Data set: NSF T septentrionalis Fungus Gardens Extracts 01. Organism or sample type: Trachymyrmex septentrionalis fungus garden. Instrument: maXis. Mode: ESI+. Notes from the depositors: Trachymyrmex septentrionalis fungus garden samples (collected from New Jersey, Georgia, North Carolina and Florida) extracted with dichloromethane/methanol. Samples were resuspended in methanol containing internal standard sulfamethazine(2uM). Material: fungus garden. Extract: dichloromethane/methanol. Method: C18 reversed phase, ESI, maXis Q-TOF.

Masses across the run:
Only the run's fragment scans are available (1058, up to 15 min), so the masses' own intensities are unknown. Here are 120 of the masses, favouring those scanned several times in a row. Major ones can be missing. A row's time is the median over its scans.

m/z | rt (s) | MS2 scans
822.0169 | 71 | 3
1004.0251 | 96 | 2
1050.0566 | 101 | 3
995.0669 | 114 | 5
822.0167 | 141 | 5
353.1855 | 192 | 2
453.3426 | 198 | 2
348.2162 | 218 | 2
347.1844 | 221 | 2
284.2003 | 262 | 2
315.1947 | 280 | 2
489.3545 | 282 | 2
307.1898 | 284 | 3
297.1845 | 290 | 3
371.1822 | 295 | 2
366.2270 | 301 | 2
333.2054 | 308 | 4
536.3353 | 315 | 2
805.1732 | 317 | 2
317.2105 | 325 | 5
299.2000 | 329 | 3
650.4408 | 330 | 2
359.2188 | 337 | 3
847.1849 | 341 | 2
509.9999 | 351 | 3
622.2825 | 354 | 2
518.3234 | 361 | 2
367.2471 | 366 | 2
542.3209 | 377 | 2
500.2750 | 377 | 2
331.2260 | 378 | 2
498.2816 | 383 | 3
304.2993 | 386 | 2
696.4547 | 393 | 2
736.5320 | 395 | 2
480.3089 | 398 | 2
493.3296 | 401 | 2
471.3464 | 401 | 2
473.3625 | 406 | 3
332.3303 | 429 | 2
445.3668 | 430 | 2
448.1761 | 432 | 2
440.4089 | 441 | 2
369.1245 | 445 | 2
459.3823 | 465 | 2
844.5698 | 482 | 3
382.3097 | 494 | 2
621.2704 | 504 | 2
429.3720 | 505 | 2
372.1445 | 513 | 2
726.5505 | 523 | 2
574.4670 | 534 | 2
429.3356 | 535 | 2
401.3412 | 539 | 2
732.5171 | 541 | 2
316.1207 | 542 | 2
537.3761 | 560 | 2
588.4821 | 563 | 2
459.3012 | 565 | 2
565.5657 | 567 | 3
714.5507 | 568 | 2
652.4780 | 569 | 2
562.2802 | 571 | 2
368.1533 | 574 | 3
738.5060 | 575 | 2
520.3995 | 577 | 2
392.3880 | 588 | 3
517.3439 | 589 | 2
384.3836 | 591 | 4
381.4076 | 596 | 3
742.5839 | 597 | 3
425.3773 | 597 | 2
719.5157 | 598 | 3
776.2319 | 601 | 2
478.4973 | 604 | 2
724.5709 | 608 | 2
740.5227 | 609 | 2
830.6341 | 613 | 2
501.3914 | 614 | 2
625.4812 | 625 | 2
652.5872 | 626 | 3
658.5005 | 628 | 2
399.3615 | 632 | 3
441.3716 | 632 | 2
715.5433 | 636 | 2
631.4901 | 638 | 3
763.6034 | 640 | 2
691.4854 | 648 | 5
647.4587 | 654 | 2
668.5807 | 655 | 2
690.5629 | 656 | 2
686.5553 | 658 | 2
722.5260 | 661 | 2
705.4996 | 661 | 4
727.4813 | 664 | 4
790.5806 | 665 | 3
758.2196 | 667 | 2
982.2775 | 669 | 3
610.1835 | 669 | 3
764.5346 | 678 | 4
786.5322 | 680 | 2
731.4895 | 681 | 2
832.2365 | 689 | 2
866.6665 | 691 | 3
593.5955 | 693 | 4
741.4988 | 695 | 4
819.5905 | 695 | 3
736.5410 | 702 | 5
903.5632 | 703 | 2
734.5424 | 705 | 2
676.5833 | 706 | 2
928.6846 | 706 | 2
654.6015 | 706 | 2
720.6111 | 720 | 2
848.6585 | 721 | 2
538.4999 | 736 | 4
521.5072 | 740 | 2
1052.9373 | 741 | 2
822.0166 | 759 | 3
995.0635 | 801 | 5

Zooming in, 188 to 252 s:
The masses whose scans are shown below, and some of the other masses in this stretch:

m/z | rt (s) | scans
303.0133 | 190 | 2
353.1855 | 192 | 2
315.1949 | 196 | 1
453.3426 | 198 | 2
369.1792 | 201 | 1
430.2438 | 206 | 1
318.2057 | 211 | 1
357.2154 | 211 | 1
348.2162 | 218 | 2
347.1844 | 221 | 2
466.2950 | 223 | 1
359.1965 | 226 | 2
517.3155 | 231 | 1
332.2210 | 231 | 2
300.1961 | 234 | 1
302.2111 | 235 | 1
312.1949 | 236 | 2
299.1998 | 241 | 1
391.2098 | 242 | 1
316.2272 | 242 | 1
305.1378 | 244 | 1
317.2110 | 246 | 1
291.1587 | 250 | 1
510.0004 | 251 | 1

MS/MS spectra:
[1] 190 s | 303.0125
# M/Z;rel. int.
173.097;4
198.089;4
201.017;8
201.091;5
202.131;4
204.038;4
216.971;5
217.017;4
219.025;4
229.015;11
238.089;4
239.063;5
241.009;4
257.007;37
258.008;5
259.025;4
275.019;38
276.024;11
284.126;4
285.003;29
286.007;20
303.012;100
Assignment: Tentatively Ellagic acid, O=c1oc2c(O)c(O)cc3c(=O)oc4c(O)c(O)cc1c4c23 (C14H6O8, [M+H]+). A better scan would help confirm this.
Peak assignments: m/z 275.019 C13H7O7+ loss of CO; m/z 303.012 C14H7O8+ precursor
Structure candidates for C14H6O8 [M+H]+, most likely first: Ellagic acid, O=c1oc2c(O)c(O)cc3c(=O)oc4c(O)c(O)cc1c4c23 0.51; O=c1oc2c(O)c(O)c(O)c3c(=O)oc4cc(O)cc1c4c23 0.04; not listed 0.45

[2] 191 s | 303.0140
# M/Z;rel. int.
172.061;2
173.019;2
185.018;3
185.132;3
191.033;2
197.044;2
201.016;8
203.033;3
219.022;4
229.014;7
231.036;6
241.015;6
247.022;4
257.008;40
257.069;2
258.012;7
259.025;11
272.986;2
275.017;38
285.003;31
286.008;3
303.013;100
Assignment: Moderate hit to Ellagic acid, O=c1oc2c(O)c(O)cc3c(=O)oc4c(O)c(O)cc1c4c23; C14H6O8 as [M+H]+. The formula is firmer than the structure.
Peak assignments: m/z 203.033 C11H7O4+ loss of C3O4; m/z 247.022 C12H7O6+ loss of C2O2; m/z 259.025 C13H7O6+ loss of CO2; m/z 275.017 C13H7O7+ loss of CO; m/z 303.013 C14H7O8+ precursor

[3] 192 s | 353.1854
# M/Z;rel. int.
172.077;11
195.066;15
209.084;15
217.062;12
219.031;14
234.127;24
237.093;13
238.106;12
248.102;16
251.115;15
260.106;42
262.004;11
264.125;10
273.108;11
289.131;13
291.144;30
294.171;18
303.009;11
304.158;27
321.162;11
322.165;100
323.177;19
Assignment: C21H25N2O3+; most likely C21H24N2O3 as [M+H]+. No structure assigned.

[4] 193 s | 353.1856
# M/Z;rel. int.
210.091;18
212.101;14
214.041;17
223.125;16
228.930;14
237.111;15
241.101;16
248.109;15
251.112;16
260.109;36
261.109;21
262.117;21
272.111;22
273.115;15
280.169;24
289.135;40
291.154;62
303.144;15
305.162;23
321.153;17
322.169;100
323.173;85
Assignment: Likely Gelsevirine, C=CC12CN(C)C3C4COC(CC41)C1(C(=O)N(OC)c4ccccc41)C32 (C21H24N2O3, [M+H]+).

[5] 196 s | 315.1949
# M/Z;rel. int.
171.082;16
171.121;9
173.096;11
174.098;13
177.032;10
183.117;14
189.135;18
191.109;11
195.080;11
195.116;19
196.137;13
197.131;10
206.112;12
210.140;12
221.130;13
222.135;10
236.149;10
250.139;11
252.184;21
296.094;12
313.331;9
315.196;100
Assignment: Ion formula probably C20H27O3+.

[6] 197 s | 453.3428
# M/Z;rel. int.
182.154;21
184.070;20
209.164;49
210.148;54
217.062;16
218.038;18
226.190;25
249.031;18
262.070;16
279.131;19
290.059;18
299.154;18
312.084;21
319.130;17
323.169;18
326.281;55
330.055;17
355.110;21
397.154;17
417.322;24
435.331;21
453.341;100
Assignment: Neutral losses: 2 H2O to 417.322. Ranked ion formulas (unconfirmed): C24H45N4O4+, score 0.53. If right, neutral C24H44N4O4, [M+H]+. Assuming C24H45N4O4+: assigned ions: 435.331 C24H43N4O3+, 417.322 C24H41N4O2+, 226.190 C12H24N3O+, 210.148 C12H20NO2+, 209.164 C12H21N2O+, 182.154 C11H20NO+. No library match.

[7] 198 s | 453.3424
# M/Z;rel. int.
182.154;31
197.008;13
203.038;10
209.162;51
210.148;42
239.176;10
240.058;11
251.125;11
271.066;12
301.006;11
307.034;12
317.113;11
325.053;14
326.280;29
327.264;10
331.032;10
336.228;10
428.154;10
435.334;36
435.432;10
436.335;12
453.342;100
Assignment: Ion formula C24H45N4O4+; adduct and structure open. A better scan would help confirm this.

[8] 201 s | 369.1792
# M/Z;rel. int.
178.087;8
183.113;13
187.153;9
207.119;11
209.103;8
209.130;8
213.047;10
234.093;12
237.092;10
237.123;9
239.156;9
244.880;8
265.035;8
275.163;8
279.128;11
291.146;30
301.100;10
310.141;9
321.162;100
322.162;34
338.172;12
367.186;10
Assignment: Ion formula C21H25N2O4+; adduct and structure open. A better scan would help confirm this.

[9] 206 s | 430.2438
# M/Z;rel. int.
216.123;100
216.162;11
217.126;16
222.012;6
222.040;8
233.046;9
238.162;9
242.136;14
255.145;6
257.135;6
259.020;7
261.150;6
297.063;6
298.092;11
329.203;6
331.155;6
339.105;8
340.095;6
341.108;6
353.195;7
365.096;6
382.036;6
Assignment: Ion formula probably C21H36NO8+. A better scan would help confirm this.
Peak assignments: m/z 216.123 C10H18NO4+; m/z 222.040 C10H8NO5+; m/z 331.155 C19H23O5+; m/z 353.195 C19H29O6+ loss of C2H7NO2

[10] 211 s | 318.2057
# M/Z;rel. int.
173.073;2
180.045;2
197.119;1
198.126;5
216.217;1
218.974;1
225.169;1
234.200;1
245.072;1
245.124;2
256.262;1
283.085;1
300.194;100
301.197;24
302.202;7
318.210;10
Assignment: Ion formula C19H28NO3+; adduct and structure open. A better scan would help confirm this.
Peak assignments: m/z 300.194 C19H26NO2+ loss of H2O; m/z 318.210 C19H28NO3+ precursor

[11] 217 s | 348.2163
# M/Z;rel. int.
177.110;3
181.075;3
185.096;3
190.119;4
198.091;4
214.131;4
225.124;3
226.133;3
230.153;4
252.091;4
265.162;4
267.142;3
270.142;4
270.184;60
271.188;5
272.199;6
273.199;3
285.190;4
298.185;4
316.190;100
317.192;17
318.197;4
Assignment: C20H30NO4+; most likely C20H29NO4 as [M+H]+. No structure assigned.
Peak assignments: m/z 270.184 C18H24NO+ loss of C2H6O3; m/z 272.199 C18H26NO+ loss of C2H4O3; m/z 316.190 C19H26NO3+ loss of CH4O

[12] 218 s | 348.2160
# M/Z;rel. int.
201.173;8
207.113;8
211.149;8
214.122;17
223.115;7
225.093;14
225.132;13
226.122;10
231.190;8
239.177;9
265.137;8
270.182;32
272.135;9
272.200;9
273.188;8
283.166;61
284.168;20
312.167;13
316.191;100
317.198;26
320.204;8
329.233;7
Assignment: C20H30NO4+; most likely C20H29NO4 as [M+H]+. No structure assigned.
Peak assignments: m/z 211.149 C16H19+; m/z 214.122 C14H16NO+; m/z 272.200 C18H26NO+ loss of C2H4O3; m/z 316.191 C19H26NO3+ loss of CH4O; m/z 317.198 C19H27NO3+•

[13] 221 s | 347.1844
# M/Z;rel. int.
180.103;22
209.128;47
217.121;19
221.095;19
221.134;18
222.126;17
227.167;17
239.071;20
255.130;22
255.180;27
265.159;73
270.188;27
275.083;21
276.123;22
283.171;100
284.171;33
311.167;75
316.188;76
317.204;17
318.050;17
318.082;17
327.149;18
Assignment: Ion formula C20H27O5+; adduct and structure open. Much of the strong signal is not assigned to this ion.

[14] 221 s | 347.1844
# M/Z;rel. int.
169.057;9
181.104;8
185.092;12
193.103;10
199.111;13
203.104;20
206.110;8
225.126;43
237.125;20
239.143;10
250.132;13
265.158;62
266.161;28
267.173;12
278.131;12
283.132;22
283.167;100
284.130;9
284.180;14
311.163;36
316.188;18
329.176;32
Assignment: C20H27O5+; most likely C20H26O5 as [M+H]+. No structure assigned.

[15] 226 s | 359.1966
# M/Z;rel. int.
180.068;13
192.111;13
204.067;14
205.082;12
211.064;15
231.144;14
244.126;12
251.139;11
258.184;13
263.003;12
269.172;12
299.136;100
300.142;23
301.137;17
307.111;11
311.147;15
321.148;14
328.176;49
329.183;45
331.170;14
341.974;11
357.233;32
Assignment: Ion formula probably C20H27N2O4+. Much of the strong signal is not assigned to this ion.

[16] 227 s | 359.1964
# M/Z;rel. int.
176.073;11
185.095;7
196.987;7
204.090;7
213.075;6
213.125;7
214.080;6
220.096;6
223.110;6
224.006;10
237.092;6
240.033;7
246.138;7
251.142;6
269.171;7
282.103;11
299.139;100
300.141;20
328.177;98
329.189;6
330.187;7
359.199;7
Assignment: C20H27N2O4+; most likely C20H26N2O4 as [M+H]+. No structure assigned. Likely class: Gelsemium alkaloids.
Peak assignments: m/z 185.095 C13H13O+; m/z 220.096 C12H14NO3+; m/z 251.142 C18H19O+; m/z 299.139 C17H19N2O3+ loss of C3H8O; m/z 328.177 C19H24N2O3+•; m/z 359.199 C20H27N2O4+ precursor

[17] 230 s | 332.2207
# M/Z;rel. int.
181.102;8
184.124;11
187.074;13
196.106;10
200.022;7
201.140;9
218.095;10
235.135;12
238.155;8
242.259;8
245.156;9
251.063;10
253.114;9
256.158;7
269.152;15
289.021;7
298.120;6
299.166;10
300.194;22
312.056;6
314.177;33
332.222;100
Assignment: Ion formula C20H30NO3+; adduct and structure open. A better scan would help confirm this.

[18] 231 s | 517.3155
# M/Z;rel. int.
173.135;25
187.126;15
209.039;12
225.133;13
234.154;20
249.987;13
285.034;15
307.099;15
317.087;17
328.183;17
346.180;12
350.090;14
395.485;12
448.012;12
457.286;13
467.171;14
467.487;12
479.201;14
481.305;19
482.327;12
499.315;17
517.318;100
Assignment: Ion formula probably C30H45O7+. Much of the strong signal is not assigned to this ion.

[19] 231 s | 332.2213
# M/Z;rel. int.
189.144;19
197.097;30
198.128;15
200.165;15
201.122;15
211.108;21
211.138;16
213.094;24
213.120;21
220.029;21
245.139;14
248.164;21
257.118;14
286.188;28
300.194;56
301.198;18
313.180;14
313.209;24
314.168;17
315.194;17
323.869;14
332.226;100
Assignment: Neutral losses: NH3 to 315.194, CH4O to 300.194. Formula: undetermined. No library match.

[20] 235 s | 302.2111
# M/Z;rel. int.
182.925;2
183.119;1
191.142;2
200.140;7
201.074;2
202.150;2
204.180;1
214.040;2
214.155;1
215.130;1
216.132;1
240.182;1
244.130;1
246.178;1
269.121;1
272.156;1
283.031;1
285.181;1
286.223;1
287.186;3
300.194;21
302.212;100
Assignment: Ion formula probably C19H28NO2+. A better scan would help confirm this.

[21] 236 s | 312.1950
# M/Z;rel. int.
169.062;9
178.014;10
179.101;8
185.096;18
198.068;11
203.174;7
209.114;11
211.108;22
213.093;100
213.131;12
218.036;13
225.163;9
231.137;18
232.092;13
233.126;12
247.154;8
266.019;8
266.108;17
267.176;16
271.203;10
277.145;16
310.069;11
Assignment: Ion formula probably C20H26NO2+.

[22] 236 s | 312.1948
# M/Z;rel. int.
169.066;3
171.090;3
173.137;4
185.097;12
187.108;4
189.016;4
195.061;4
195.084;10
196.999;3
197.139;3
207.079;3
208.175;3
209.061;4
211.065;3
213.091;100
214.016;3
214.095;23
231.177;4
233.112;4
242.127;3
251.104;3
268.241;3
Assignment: Ion formula probably C20H26NO2+. A better scan would help confirm this.
Peak assignments: m/z 185.097 C13H13O+; m/z 213.091 C14H13O2+ loss of C6H13N

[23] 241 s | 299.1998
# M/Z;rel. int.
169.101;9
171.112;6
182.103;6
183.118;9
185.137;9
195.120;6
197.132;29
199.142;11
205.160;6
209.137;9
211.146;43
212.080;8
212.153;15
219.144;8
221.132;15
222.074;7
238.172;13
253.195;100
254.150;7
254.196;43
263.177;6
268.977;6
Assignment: Ion formula C20H27O2+; adduct and structure open. A better scan would help confirm this.
Peak assignments: m/z 169.101 C13H13+; m/z 197.132 C15H17+; m/z 221.132 C17H17+; m/z 238.172 C18H22+•; m/z 253.195 C19H25+ loss of CH2O2

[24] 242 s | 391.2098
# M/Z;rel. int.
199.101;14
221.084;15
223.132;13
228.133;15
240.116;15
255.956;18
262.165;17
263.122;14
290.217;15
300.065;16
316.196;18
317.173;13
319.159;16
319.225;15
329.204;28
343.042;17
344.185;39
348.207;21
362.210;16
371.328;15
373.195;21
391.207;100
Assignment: Ion formula probably C20H32NaO6+. A better scan would help confirm this. Much of the strong signal is not assigned to this ion.

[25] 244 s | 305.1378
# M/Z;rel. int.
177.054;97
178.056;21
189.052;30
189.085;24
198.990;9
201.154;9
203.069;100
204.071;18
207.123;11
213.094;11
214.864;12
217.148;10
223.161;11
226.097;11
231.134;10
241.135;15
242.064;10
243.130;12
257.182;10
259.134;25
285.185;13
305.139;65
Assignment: Ion formula probably C17H21O5+.

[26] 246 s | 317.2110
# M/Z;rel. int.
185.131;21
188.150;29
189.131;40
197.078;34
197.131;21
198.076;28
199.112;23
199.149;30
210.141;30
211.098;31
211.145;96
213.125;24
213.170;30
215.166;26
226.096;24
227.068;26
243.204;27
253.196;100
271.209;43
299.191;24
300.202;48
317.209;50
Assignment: Ion formula C20H29O3+; adduct and structure open.

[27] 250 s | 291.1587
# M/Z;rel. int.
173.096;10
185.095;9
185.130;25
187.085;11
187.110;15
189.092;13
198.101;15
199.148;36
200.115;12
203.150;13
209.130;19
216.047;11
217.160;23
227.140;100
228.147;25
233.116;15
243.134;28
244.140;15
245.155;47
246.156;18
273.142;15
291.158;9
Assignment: Ion formula C17H23O4+; adduct and structure open. Much of the strong signal is not assigned to this ion.

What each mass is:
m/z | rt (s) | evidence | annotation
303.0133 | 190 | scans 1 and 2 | tentatively Ellagic acid, C14H6O8 [M+H]+
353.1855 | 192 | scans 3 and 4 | likely Gelsevirine, C21H24N2O3 [M+H]+
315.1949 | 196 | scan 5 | tentatively C20H27O3+
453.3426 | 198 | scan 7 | probably C24H45N4O4+
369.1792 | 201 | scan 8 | probably C21H25N2O4+
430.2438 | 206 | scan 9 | tentatively C21H36NO8+
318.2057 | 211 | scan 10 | probably C19H28NO3+
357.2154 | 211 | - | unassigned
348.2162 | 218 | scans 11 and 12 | probably C20H29NO4 [M+H]+
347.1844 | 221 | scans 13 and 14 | probably C20H26O5 [M+H]+
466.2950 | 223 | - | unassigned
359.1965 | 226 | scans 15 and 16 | probably C20H26N2O4 [M+H]+
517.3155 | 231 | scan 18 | tentatively C30H45O7+ (the spectrum may be mixed)
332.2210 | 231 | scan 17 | probably C20H30NO3+
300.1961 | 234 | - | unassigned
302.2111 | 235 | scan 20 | tentatively C19H28NO2+
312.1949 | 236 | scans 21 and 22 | tentatively C20H26NO2+
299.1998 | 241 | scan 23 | probably C20H27O2+
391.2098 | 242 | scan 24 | tentatively C20H32NaO6+ (the spectrum may be mixed)
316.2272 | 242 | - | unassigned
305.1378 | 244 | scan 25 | tentatively C17H21O5+
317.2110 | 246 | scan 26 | probably C20H29O3+
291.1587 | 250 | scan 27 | probably C17H23O4+ (the spectrum may be mixed)
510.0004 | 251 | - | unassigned